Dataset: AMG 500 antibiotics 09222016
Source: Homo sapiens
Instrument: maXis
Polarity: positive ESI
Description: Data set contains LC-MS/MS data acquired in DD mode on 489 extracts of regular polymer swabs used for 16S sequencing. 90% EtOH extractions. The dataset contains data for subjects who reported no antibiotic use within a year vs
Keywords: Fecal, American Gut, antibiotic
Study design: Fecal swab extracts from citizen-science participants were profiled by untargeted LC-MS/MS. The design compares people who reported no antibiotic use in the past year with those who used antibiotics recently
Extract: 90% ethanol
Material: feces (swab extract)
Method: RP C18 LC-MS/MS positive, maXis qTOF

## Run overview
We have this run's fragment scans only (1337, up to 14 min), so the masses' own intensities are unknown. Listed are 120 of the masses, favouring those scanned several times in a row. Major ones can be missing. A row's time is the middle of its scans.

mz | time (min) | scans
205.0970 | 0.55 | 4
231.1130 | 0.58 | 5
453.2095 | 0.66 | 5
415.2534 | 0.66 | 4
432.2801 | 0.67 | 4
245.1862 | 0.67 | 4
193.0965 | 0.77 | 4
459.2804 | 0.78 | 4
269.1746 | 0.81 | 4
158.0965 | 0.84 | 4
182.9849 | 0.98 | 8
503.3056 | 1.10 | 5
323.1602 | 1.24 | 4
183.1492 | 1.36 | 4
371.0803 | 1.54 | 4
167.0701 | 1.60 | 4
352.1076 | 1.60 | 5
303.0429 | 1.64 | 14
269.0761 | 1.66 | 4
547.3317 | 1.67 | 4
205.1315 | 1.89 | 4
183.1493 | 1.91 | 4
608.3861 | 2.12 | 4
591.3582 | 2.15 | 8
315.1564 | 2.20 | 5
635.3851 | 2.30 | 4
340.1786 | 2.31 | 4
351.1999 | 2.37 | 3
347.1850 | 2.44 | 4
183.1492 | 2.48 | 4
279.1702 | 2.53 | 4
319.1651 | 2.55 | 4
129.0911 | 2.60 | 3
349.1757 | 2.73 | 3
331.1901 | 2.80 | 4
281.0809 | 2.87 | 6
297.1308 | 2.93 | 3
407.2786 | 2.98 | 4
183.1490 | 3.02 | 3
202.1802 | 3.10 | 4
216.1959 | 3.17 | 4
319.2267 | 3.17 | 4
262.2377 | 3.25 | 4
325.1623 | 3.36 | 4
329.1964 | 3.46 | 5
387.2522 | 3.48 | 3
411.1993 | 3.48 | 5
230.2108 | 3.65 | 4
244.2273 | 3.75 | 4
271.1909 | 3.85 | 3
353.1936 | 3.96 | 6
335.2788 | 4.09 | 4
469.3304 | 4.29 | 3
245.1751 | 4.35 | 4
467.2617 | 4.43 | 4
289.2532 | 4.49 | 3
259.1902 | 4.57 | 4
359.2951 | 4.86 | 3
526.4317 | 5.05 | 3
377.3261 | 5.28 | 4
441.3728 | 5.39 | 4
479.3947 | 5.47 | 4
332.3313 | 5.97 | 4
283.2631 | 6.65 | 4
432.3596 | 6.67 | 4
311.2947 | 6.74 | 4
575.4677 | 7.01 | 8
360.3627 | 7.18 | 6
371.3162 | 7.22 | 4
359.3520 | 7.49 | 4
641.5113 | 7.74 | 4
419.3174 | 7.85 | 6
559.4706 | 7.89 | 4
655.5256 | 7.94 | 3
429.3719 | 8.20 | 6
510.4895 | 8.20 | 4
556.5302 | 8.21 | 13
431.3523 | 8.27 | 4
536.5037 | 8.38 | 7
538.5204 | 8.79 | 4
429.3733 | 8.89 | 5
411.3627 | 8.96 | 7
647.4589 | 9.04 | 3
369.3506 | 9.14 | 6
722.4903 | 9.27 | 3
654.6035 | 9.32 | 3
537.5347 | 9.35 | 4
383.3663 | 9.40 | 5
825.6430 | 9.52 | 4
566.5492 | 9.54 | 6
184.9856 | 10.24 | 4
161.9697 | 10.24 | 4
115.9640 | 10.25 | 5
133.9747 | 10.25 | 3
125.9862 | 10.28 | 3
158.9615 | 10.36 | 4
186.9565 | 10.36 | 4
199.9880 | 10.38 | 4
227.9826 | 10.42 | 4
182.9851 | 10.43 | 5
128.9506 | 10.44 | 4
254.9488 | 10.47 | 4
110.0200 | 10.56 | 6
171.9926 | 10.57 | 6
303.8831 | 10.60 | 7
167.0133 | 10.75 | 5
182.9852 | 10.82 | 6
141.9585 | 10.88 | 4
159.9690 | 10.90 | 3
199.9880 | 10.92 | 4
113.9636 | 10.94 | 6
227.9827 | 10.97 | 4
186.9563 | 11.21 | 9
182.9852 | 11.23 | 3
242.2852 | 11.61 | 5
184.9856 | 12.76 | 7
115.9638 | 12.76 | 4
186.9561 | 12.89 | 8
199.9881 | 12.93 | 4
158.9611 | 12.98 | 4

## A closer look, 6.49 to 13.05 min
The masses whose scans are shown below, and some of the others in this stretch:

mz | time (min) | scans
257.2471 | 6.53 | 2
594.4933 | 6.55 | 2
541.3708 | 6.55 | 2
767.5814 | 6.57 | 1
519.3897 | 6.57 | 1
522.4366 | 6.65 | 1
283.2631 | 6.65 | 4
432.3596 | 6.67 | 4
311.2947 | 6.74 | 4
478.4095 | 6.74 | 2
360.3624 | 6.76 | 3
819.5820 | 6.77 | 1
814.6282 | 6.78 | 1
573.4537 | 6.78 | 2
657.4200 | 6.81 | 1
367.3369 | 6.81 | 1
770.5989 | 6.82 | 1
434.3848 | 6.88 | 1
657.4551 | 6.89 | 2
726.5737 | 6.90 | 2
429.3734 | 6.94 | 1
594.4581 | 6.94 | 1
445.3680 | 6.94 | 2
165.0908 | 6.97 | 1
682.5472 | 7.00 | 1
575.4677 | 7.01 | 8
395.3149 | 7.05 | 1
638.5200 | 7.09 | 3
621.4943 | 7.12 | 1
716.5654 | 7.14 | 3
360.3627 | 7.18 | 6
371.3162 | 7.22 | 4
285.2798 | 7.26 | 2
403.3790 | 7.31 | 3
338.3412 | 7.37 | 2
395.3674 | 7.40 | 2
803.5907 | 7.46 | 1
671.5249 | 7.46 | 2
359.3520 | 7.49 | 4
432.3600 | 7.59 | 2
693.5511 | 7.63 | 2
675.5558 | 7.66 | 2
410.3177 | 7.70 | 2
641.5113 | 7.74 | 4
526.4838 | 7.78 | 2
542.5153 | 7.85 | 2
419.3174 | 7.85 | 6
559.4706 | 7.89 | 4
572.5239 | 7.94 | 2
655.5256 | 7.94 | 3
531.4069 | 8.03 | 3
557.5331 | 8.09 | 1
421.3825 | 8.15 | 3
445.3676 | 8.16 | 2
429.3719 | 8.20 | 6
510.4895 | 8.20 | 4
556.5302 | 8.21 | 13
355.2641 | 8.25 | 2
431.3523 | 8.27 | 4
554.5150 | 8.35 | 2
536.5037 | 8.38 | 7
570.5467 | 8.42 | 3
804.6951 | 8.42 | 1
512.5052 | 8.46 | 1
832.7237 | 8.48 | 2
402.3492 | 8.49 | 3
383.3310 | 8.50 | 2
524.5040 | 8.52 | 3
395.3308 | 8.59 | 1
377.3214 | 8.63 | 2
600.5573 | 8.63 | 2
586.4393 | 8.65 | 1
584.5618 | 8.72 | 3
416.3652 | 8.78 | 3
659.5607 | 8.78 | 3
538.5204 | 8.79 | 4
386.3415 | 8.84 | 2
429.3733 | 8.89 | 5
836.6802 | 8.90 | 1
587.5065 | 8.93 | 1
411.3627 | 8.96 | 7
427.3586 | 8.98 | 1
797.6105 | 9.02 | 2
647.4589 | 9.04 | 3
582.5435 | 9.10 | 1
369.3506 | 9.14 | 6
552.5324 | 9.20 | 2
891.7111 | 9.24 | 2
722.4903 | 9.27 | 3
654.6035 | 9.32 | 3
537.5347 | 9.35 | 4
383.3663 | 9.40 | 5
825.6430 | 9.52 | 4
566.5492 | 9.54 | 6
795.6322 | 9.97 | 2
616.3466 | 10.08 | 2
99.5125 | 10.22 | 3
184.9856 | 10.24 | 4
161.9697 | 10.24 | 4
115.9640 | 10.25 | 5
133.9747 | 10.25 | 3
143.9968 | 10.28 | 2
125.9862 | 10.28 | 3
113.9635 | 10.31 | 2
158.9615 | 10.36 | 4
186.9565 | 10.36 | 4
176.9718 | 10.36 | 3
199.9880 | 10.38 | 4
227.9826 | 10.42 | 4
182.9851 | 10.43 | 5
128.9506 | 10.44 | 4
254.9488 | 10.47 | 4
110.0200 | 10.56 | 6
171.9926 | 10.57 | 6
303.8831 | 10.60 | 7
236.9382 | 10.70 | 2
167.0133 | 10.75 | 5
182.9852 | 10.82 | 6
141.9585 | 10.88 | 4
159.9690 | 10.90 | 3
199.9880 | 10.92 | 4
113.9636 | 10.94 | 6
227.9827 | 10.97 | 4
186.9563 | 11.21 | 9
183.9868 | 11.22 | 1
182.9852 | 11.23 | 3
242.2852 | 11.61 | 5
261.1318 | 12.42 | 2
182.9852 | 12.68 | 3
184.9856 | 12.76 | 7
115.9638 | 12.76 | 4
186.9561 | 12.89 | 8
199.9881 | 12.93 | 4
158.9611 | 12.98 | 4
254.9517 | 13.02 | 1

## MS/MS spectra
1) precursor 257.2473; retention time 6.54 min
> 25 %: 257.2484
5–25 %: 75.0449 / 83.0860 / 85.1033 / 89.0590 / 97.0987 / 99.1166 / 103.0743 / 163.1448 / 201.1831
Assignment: Ion formula C16H33O2+; adduct and structure open.

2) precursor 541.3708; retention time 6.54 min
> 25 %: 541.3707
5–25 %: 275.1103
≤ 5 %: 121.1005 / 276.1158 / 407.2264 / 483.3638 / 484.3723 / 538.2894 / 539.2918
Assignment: [M+Na]+ of C28H54O8; probably CCCCCCCCCCCCCCCCCC(=O)OCCOCCOCCOCCOCC(=O)O or a near isomer. Confidence 0.77. Class: Carboxylic acids and derivatives.
Fragment ions: 541.3707 C28H54NaO8+ (precursor); 483.3638 C26H52NaO6+ (C2H2O2 lost); 275.1103 C10H20NaO7+; 121.1005 C9H13+

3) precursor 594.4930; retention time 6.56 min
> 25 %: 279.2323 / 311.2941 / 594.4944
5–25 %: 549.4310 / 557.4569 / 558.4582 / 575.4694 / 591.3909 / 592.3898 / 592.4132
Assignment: Tentative composition C32H68NO8+.

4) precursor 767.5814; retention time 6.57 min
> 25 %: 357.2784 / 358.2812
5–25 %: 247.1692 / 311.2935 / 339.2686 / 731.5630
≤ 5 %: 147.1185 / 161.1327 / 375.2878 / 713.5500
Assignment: [M+H]+ of C48H78O7; a weak lead is CC(CCC(=O)OC1CCC2(C)C(CCC3C2CC(O)C2(C)C(C(C)CCC(=O)O)CCC32)C1)C1CCC2C3CCC4CC(O)CCC4(C)C3CC(O)C12C or something close to it. Confidence 0.52. Class: Steroids and steroid derivatives.
Fragment ions: 731.5630 C48H75O5+ (2 H2O lost); 713.5500 C48H73O4+ (3 H2O lost); 375.2878 C24H39O3+; 357.2784 C24H37O2+; 339.2686 C24H35O+; 311.2935 C20H39O2+; 247.1692 C16H23O2+; 161.1327 C12H17+

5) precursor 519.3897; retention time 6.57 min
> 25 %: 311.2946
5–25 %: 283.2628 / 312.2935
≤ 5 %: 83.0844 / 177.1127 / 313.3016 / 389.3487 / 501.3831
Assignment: Comes out with scan 2, and together they fit one molecule, C28H54O8, as [M+Na]+ there and [M+H]+ here. [M+H]+ of C28H54O8; a weak lead is CCCCCCCCCCCCCCCCCC(=O)OCCOCCOCCOCCOCC(=O)O or something close to it. This ion alone may not settle the call. Confidence 0.54.
Fragment ions: 311.2946 C20H39O2+; 283.2628 C18H35O2+

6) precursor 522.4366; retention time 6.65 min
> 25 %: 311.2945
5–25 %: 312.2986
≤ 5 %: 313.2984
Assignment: Ion formula C28H60NO7+; adduct and structure open. Much of the strong signal is not assigned to this ion.

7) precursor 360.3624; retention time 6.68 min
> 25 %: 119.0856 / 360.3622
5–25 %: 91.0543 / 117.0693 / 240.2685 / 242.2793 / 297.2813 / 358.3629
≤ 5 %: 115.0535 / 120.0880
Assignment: [M]+ of C25H46N; a weak lead is Cetalkonium, CCCCCCCCCCCCCCCC[N+](C)(C)Cc1ccccc1 or something close to it. Confidence 0.54. Class: Benzene and substituted derivatives. This scan alone may not settle the call.
Fragment ions: 360.3622 C25H46N+ (precursor); 240.2685 C16H34N+; 119.0856 C9H11+; 117.0693 C9H9+; 91.0543 C7H7+

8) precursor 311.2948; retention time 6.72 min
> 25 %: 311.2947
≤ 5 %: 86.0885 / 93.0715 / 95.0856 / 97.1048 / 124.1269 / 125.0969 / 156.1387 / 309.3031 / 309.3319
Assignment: Tentative composition C20H39O2+.

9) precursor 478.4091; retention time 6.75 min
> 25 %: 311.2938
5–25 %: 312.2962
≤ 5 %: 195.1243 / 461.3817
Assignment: Ion formula C26H56NO6+; adduct and structure open. Much of the strong signal is not assigned to this ion.

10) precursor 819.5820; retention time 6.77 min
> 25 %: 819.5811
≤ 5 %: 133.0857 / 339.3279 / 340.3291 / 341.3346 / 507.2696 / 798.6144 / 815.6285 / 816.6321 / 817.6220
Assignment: Tentative composition C42H84NaO13+. This ion alone may not settle the call.

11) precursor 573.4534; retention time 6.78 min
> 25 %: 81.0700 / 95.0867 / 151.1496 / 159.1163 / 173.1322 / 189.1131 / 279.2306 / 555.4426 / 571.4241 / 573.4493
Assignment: Mass differences fit H2O to 555.4426. Small ions: 173.1322 C13H17+, 159.1163 C12H15+, 81.0700 C6H9+.

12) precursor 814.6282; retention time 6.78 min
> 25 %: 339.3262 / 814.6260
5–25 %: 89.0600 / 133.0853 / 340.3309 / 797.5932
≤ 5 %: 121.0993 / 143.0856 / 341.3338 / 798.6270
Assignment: Ion C42H88NO13+, likely [M+NH4]+ of C42H84O13; structure open. Confidence 0.81.
Fragment ions: 814.6260 C42H88NO13+ (precursor); 339.3262 C22H43O2+; 133.0853 C6H13O3+; 89.0600 C4H9O2+
Candidates for C42H84O13 [M+NH4]+, with the chance of each: CCCCCCCCCCCCCCCCCCCC(=O)OCCOCCOCCOCCOCCOCCOCCOCCOCCOCCOCCO (in silico), p=0.19; not listed, p=0.81

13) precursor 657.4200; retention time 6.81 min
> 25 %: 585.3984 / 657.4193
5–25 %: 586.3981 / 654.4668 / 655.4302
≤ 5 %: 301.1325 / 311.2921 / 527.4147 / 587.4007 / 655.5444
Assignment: Unassigned.

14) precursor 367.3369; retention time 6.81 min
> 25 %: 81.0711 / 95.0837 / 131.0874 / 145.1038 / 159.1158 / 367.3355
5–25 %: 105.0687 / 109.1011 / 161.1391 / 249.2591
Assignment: Small ions: 161.1391 C6H17N4O+, 109.1011 C8H13+.

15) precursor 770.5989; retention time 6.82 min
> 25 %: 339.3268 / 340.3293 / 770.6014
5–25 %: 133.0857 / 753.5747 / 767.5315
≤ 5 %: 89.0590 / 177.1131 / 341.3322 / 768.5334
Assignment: Ion C40H84NO12+, likely [M+NH4]+ of C40H80O12; structure open. This ion alone may not settle the call. Confidence 0.70.
Fragment ions: 753.5747 C40H81O12+ (NH3 lost); 339.3268 C22H43O2+; 133.0857 C6H13O3+; 89.0590 C4H9O2+

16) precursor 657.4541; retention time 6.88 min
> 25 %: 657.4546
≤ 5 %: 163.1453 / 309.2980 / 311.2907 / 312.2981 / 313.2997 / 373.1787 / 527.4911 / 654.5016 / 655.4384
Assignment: Tentative composition C34H66NaO10+. This scan alone may not settle the call.

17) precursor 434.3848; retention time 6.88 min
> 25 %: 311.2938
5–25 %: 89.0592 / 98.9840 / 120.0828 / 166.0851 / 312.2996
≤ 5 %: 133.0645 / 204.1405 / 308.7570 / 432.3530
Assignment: Ion formula C24H52NO5+; adduct and structure open. Much of the strong signal is not assigned to this ion.

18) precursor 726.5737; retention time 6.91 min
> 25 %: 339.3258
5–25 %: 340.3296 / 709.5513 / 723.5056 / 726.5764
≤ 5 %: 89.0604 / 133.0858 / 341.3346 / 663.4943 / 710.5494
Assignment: Ion C38H80NO11+, likely [M+NH4]+ of C38H76O11; structure open. Confidence 0.77.
Fragment ions: 726.5764 C38H80NO11+ (precursor); 339.3258 C22H43O2+
Candidates for C38H76O11 [M+NH4]+, with the chance of each: CCCCCCCCC=CCCCCCCCCOCCOCCOCCOCCOCCOCCOCCOCCOCCOCCO, p=0.23; CCCCCCCCCCCCCCCCCCCC(=O)OCCOCCOCCOCCOCCOCCOCCOCCOCCO (in silico), p=0.11; not listed, p=0.66

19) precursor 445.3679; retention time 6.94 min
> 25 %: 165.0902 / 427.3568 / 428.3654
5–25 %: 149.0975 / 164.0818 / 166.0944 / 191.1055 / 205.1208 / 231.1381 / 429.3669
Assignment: Ion C29H49O3+, likely [M+H]+ of C29H48O3; structure open. Confidence 0.85. Class: Prenol lipids.
Fragment ions: 428.3654 C29H48O2+•; 427.3568 C29H47O2+ (H2O lost); 231.1381 C15H19O2+; 191.1055 C12H15O2+; 165.0902 C10H13O2+
Candidates for C29H48O3 [M+H]+, with the chance of each: Cc1c(C)c2c(c(C)c1O)CC(=O)C(C)(CCCC(C)CCCC(C)CCCC(C)C)O2, p=0.17; Cc1c(C)c2c(c(C)c1O)CCC(C)(CCCC(C)CCCC(C)CCCC1(C)CO1)O2 (in silico), p=0.06; not listed, p=0.77

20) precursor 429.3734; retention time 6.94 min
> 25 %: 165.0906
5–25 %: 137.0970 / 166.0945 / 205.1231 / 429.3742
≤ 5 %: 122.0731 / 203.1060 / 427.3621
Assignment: Ion formula C29H49O2+; adduct and structure open. This scan alone may not settle the call. Confidence 0.95.
Fragment ions: 429.3742 C29H49O2+ (precursor); 165.0906 C10H13O2+

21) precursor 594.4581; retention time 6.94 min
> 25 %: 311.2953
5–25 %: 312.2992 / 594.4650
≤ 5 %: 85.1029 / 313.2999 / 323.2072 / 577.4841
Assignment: Unassigned.

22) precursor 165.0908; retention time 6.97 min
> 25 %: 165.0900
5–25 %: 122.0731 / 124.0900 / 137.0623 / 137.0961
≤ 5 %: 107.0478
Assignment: Ion C10H13O2+, likely [M+H]+ of C10H12O2; structure open. Confidence 0.89.
Fragment ions: 165.0900 C10H13O2+ (precursor); 137.0961 C9H13O+ (CO lost); 122.0731 C8H10O+•
Candidates for C10H12O2 [M+H]+, with the chance of each: 4-Methoxy-2,3-dimethylbenzaldehyde, COc1ccc(C=O)c(C)c1C, p=0.14; 3-ethyl-4-methoxybenzaldehyde, CCc1cc(C=O)ccc1OC, p=0.06; 4-Methoxy-2,5-dimethylbenzaldehyde, COc1cc(C)c(C=O)cc1C, p=0.04; not listed, p=0.76

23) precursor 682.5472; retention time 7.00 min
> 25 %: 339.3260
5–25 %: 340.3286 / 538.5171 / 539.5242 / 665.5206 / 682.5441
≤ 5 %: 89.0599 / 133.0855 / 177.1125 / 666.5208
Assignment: Ion C36H76NO10+, likely [M+NH4]+ of C36H72O10; structure open. Confidence 0.86.
Fragment ions: 682.5441 C36H76NO10+ (precursor); 665.5206 C36H73O10+ (NH3 lost); 538.5171 C34H68NO3+; 339.3260 C22H43O2+
Candidates for C36H72O10 [M+NH4]+, with the chance of each: CCCCCCCCCCCCCCCCCCCC(=O)OCCOCCOCCOCCOCCOCCOCCOCCO (in silico), p=0.18; CCCCCCCCC=CCCCCCCCCOCCOCCOCCOCCOCCOCCOCCOCCOCCO, p=0.05; not listed, p=0.77

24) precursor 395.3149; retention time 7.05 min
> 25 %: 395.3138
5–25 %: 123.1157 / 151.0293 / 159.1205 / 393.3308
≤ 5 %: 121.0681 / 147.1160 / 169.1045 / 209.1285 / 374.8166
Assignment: Tentative composition C22H44NaO4+. This scan alone may not settle the call.

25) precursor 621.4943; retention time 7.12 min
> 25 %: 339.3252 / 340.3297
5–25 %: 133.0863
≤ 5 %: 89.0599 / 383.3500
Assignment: Ion C34H69O9+, likely [M+H]+ of C34H68O9; structure open. Confidence 0.90.
Fragment ions: 339.3252 C22H43O2+
Candidates for C34H68O9 [M+H]+, with the chance of each: CCCCCCCCCCCCCCCCCCCC(=O)OCCOCCOCCOCCOCCOCCOCCO (in silico), p=0.20; not listed, p=0.80

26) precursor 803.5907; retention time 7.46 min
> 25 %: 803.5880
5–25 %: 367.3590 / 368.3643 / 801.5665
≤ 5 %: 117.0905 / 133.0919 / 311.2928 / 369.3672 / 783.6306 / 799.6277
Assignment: Unassigned.

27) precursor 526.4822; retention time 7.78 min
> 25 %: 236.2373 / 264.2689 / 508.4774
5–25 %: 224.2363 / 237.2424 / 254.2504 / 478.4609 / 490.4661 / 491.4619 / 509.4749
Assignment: Ion formula C32H64NO4+; adduct and structure open. This scan alone may not settle the call. Confidence 0.91.
Fragment ions: 478.4609 C31H60NO2+ (CH4O2 lost); 264.2689 C18H34N+; 236.2373 C16H30N+; 224.2363 C15H30N+

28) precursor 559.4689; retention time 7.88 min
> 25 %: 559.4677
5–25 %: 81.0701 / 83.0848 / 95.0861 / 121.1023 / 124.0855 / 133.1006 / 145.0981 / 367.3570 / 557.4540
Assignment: Tentative composition C34H64NaO4+.

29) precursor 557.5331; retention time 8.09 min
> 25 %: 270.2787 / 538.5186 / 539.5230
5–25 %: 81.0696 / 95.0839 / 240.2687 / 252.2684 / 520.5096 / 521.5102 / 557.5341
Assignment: A weak lead: Cer 34:0;O3, C34H69NO4, [M+H]+. What was isolated is the M+1 isotope of that ion. Confidence 0.52.

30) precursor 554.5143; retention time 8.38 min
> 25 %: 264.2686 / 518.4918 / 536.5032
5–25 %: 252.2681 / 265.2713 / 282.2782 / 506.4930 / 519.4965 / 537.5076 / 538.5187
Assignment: A weak lead: Cer 34:1;O3, C34H67NO4, [M+H]+. Confidence 0.50.
Fragment ions: 536.5032 C34H66NO3+ (H2O lost); 518.4918 C34H64NO2+ (2 H2O lost); 506.4930 C33H64NO2+ (CH4O2 lost); 282.2782 C18H36NO+; 264.2686 C18H34N+; 252.2681 C17H34N+

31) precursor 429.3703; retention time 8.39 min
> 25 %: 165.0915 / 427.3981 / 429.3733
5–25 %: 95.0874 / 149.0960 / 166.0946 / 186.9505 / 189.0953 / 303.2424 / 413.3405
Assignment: Tentative composition C29H49O2+. This scan alone may not settle the call.

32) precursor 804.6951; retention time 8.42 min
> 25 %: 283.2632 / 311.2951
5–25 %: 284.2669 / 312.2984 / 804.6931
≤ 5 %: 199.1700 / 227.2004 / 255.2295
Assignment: [M+NH4]+ of C46H90O9; probably CCCCCCCCCCCCCCCCCC(=O)OCCOCCOCCOCCOCCOCCOC(=O)CCCCCCCCCCCCCCC or a near isomer. Confidence 0.73.
Fragment ions: 804.6931 C46H94NO9+ (precursor); 311.2951 C20H39O2+; 283.2632 C18H35O2+

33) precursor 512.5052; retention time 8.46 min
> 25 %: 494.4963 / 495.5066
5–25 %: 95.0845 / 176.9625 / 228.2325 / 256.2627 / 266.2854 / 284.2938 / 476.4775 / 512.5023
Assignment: Ion formula C32H66NO3+; adduct and structure open.

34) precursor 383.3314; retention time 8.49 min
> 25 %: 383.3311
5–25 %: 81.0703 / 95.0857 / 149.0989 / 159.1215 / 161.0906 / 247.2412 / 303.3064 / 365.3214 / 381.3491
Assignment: Ion formula C27H43O+; adduct and structure open.

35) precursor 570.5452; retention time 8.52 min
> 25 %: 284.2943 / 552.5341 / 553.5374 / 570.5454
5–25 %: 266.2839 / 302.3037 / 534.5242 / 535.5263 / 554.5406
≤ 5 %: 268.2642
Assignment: A weak lead: Cer 35:0;O3, C35H71NO4, [M+H]+. Confidence 0.52.
Fragment ions: 570.5454 C35H72NO4+ (precursor); 552.5341 C35H70NO3+ (H2O lost); 534.5242 C35H68NO2+ (2 H2O lost); 302.3037 C18H40NO2+; 284.2943 C18H38NO+; 268.2642 C17H34NO+; 266.2839 C18H36N+

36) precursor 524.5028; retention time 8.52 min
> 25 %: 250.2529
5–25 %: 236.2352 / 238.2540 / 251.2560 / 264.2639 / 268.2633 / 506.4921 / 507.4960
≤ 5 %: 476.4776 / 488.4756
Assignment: Ion C33H66NO3+, likely [M+H]+ of C33H65NO3; structure open. Confidence 0.93. Class: Sphingolipids. This scan alone may not settle the call.
Fragment ions: 506.4921 C33H64NO2+ (H2O lost); 268.2633 C17H34NO+; 250.2529 C17H32N+

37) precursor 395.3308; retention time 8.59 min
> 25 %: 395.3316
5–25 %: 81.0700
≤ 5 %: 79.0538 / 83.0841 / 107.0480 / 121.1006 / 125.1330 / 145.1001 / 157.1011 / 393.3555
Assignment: Tentative composition C28H43O+. Confidence 0.83.
Fragment ions: 395.3316 C28H43O+ (precursor); 157.1011 C12H13+; 145.1001 C11H13+; 125.1330 C9H17+; 121.1006 C9H13+; 81.0700 C6H9+; 79.0538 C6H7+
Candidates for C28H42O [M+H]+, with the chance of each: CC(C)C(C)C=CC(C)C1CCC2C3=CC(=O)C4CC=CCC4(C)C3CCC21C, p=0.14; CCCC(C)C=CC(C)C1CCC2C3=CC(=O)C45CC4CCC5(C)C3CCC21C, p=0.13; CC(C)C(C)C=CC(C)C1CCC2C3=CC(=O)C45CC4CCC5(C)C3CCC21C, p=0.12; C=C(CCC(C)C1CCC2C3C=CC4=CC=CCC4(CO)C3CCC12C)C(C)C, p=0.08; CC(C)C(C)C=CC(C)C1CCC2C3C=CC4=CC(=O)CCC4(C)C3CCC12C, p=0.06; not listed, p=0.47

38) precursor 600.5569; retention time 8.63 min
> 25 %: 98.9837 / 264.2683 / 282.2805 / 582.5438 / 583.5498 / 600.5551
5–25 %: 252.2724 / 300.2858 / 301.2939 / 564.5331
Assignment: Ion C36H74NO5+, likely [M+H]+ of C36H73NO5; structure open. Confidence 0.77.
Fragment ions: 600.5551 C36H74NO5+ (precursor); 582.5438 C36H72NO4+ (H2O lost); 564.5331 C36H70NO3+ (2 H2O lost); 264.2683 C18H34N+

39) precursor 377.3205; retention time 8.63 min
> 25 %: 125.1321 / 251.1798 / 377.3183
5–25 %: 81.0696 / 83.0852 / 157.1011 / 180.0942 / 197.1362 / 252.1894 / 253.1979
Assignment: Tentative composition C28H41+.

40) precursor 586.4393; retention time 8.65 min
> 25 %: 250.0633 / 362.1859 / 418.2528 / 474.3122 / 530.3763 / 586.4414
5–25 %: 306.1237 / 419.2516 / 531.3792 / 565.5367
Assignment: Mass differences fit C4H8 to 530.3763.

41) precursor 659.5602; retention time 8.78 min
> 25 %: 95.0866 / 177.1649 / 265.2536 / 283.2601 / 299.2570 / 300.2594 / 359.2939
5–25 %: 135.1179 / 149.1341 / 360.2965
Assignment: Not annotated.

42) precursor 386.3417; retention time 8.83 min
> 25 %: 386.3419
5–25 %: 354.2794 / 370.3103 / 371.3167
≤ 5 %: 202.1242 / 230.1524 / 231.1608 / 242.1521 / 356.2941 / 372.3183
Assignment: Tentative composition C26H44NO+. Confidence 0.81.
Fragment ions: 386.3419 C26H44NO+ (precursor); 371.3167 C25H41NO+•; 370.3103 C25H40NO+ (CH4 lost); 356.2941 C24H38NO+ (C2H6 lost); 231.1608 C15H21NO+•

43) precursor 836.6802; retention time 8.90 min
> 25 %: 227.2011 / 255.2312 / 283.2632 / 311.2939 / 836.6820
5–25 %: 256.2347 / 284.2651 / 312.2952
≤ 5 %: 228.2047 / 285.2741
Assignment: [M+NH4]+ of C46H90O11; a weak lead is CCCCCCCCCCCCCCCCCC(=O)OCCOCCOCCOCCOCCOCCOCCOCCOC(=O)CCCCCCCCCCC or something close to it. Confidence 0.51.
Fragment ions: 836.6820 C46H94NO11+ (precursor); 311.2939 C20H39O2+; 283.2632 C18H35O2+; 255.2312 C16H31O2+; 227.2011 C14H27O2+

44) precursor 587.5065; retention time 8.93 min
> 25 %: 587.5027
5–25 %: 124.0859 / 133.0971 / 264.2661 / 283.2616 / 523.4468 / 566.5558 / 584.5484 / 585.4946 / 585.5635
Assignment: Tentative composition C38H67O4+. This scan alone may not settle the call.

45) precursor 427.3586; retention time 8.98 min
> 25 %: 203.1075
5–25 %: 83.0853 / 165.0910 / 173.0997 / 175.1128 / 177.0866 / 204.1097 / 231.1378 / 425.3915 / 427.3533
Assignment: Tentative composition C29H47O2+. This scan alone may not settle the call.

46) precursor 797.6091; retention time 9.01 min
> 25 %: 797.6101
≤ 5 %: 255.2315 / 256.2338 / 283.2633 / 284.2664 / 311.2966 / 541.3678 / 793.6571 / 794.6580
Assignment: Tentative composition C44H86NaO10+. This ion alone may not settle the call.

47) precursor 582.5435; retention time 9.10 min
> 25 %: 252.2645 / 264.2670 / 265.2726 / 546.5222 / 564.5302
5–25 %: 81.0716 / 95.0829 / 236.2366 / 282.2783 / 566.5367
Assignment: Ion C36H72NO4+, likely [M+H]+ of C36H71NO4; structure open. Confidence 0.75. Class: Sphingolipids.
Fragment ions: 546.5222 C36H68NO2+ (2 H2O lost); 282.2783 C18H36NO+; 264.2670 C18H34N+; 236.2366 C16H30N+

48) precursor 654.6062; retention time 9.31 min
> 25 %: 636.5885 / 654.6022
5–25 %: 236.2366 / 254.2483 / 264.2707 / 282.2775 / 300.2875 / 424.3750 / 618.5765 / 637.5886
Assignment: Ion C40H80NO5+, likely [M+H]+ of C40H79NO5; structure open. This scan alone may not settle the call. Confidence 0.74.
Fragment ions: 654.6022 C40H80NO5+ (precursor); 636.5885 C40H78NO4+ (H2O lost); 282.2775 C18H36NO+; 254.2483 C16H32NO+; 236.2366 C16H30N+

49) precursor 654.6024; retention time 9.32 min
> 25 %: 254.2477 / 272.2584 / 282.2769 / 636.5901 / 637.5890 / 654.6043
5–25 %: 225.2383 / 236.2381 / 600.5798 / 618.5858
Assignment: A weak lead: Cer 40:1;O4, C40H79NO5, [M+H]+. Confidence 0.65.
Fragment ions: 654.6043 C40H80NO5+ (precursor); 636.5901 C40H78NO4+ (H2O lost); 272.2584 C16H34NO2+; 254.2477 C16H32NO+; 236.2381 C16H30N+

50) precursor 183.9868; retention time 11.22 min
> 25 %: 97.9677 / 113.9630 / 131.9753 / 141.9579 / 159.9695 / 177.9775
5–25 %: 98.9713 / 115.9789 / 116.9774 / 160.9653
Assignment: Likely inorganic or metal-containing ion. Confidence 0.80.

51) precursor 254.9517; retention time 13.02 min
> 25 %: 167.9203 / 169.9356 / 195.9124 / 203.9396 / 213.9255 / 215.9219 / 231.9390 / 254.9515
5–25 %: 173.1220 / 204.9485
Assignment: Likely inorganic or metal-containing ion. Confidence 0.65.

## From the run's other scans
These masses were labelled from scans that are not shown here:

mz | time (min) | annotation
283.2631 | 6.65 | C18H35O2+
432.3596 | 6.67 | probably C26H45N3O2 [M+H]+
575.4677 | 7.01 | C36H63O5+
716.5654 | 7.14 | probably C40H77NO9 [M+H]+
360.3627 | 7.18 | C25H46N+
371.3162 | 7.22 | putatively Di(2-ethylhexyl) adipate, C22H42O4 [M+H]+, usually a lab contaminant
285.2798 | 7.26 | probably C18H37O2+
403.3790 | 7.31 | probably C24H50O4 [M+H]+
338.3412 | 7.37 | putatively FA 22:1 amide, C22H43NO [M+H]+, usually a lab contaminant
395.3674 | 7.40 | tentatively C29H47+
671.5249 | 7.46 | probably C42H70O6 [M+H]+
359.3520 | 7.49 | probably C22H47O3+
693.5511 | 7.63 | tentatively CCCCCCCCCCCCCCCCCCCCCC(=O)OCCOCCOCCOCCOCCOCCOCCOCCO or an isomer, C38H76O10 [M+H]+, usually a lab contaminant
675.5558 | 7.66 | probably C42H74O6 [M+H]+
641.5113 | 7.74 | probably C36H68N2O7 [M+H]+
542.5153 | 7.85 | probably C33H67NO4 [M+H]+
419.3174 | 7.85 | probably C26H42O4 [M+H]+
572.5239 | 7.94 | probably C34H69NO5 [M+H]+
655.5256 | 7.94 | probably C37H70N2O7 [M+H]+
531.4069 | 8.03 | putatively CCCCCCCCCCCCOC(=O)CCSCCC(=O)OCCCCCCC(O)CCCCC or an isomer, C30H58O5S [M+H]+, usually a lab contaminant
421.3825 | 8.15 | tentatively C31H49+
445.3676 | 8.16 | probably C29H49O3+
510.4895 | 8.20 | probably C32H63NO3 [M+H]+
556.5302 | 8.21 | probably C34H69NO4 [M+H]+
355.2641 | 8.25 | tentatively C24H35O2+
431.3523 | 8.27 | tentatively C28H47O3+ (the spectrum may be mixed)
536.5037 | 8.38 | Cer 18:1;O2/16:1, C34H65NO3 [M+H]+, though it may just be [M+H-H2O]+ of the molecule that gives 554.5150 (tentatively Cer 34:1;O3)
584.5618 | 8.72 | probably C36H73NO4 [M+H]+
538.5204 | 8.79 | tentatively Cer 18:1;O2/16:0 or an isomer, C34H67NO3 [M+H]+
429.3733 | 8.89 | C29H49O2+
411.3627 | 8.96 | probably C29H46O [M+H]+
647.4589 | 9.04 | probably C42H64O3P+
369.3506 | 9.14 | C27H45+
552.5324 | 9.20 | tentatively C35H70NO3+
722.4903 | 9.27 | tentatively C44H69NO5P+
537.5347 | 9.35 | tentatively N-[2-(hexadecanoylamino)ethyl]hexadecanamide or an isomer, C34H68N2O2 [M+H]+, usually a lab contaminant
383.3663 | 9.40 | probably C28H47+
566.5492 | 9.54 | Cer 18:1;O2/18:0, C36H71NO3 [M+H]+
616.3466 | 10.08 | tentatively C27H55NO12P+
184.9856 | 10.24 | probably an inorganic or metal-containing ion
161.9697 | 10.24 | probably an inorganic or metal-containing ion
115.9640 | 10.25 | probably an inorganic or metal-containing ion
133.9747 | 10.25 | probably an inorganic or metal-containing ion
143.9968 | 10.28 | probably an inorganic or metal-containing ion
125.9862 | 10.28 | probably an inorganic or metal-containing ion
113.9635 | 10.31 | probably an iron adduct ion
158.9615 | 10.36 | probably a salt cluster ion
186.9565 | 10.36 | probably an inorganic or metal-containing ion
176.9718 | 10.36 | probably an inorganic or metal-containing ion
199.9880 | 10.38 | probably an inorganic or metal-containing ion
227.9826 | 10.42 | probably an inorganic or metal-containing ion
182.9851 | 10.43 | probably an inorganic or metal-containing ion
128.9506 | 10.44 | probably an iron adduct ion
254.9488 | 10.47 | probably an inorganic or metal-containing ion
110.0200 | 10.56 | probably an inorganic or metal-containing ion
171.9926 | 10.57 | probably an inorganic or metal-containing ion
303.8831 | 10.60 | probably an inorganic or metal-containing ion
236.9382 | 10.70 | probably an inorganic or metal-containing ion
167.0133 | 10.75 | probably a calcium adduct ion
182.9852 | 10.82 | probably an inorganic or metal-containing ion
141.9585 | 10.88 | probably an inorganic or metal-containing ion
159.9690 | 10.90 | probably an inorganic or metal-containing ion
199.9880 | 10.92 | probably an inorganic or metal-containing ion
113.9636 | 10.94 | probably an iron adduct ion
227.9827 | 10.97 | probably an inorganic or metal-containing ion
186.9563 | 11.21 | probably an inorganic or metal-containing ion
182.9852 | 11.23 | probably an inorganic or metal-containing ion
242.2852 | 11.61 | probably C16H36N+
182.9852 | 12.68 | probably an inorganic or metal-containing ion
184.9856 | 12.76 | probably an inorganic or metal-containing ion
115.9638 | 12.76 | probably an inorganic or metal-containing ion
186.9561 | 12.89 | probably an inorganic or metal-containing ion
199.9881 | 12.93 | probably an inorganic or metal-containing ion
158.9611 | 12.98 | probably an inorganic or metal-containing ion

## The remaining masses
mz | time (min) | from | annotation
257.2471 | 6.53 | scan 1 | probably C16H33O2+
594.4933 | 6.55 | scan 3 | tentatively C32H68NO8+
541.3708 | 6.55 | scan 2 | likely CCCCCCCCCCCCCCCCCC(=O)OCCOCCOCCOCCOCC(=O)O or an isomer, C28H54O8 [M+Na]+, usually a lab contaminant
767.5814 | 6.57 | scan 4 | tentatively CC(CCC(=O)OC1CCC2(C)C(CCC3C2CC(O)C2(C)C(C(C)CCC(=O)O)CCC32)C1)C1CCC2C3CCC4CC(O)CCC4(C)C3CC(O)C12C or an isomer, C48H78O7 [M+H]+
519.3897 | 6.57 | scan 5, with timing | probably [M+H]+ of the molecule that gives 541.3708 (likely CCCCCCCCCCCCCCCCCC(=O)OCCOCCOCCOCCOCC(=O)O or an isomer), usually a lab contaminant
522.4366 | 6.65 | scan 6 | probably C28H60NO7+ (the spectrum may be mixed), in a PEG-type series, so probably a contaminant
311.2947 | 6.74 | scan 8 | tentatively C20H39O2+
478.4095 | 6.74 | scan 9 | probably C26H56NO6+ (the spectrum may be mixed), in a PEG-type series, so probably a contaminant
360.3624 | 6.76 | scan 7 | tentatively Cetalkonium or an isomer, C25H46N [M]+, usually a lab contaminant
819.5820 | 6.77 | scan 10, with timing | probably [M+Na]+ of the molecule that gives 814.6282 (C42H84O13)
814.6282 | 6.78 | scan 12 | probably C42H84O13 [M+NH4]+
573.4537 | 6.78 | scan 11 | unknown
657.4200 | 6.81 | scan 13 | unknown
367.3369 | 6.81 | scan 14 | unknown
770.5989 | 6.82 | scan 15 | probably C40H80O12 [M+NH4]+
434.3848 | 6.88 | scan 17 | probably C24H52NO5+ (the spectrum may be mixed), in a PEG-type series, so probably a contaminant
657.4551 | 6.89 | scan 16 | tentatively C34H66NaO10+
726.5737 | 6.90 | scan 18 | probably C38H76O11 [M+NH4]+
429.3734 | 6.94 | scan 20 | probably C29H49O2+
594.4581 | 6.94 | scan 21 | unknown
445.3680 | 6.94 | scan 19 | probably C29H48O3 [M+H]+
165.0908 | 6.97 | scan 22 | probably C10H12O2 [M+H]+
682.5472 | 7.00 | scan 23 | probably C36H72O10 [M+NH4]+
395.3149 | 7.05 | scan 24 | tentatively C22H44NaO4+
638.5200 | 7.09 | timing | probably [M+NH4]+ of the molecule that gives 621.4943 (C34H68O9)
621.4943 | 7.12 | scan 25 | probably C34H68O9 [M+H]+
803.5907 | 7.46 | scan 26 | unknown
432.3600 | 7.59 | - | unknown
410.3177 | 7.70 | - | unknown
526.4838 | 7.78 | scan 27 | probably C32H64NO4+
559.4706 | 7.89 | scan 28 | tentatively C34H64NaO4+
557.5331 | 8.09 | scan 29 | perhaps an isotope peak of C34H70NO4+
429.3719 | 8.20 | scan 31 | tentatively C29H49O2+
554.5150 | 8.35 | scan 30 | tentatively Cer 34:1;O3, C34H67NO4 [M+H]+
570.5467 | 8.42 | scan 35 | tentatively Cer 35:0;O3, C35H71NO4 [M+H]+
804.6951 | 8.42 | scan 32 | likely CCCCCCCCCCCCCCCCCC(=O)OCCOCCOCCOCCOCCOCCOC(=O)CCCCCCCCCCCCCCC or an isomer, C46H90O9 [M+NH4]+, usually a lab contaminant
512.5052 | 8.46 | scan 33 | probably C32H66NO3+
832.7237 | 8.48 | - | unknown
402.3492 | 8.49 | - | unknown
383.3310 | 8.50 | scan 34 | probably C27H43O+
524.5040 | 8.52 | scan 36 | probably C33H65NO3 [M+H]+
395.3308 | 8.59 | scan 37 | tentatively C28H43O+
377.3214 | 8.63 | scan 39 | tentatively C28H41+
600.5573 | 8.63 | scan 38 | probably C36H73NO5 [M+H]+
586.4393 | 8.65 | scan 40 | unknown
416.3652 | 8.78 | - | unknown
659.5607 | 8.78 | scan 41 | unknown
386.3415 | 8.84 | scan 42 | tentatively C26H44NO+
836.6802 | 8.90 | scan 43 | tentatively CCCCCCCCCCCCCCCCCC(=O)OCCOCCOCCOCCOCCOCCOCCOCCOC(=O)CCCCCCCCCCC or an isomer, C46H90O11 [M+NH4]+, usually a lab contaminant
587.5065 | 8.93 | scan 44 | tentatively C38H67O4+
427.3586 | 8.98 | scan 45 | tentatively C29H47O2+
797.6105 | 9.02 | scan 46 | tentatively C44H86NaO10+
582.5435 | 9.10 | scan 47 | probably C36H71NO4 [M+H]+
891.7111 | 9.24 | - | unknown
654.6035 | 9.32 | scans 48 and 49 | tentatively Cer 40:1;O4, C40H79NO5 [M+H]+
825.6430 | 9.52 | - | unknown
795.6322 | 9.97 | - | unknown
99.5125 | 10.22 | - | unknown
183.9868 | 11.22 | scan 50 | probably an inorganic or metal-containing ion
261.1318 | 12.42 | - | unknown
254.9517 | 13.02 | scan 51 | probably an inorganic or metal-containing ion

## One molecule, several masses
- At 6.55 min, 2 masses probably come from one molecule, likely CCCCCCCCCCCCCCCCCC(=O)OCCOCCOCCOCCOCC(=O)O or an isomer (C28H54O8), usually a lab contaminant: 541.3708 [M+Na]+ and 519.3897 [M+H]+.
- At 6.78 min, 2 masses probably come from one molecule, C42H84O13: 814.6282 [M+NH4]+ and 819.5820 [M+Na]+.
- At 7.12 min, 2 masses probably come from one molecule, C34H68O9: 621.4943 [M+H]+ and 638.5200 [M+NH4]+.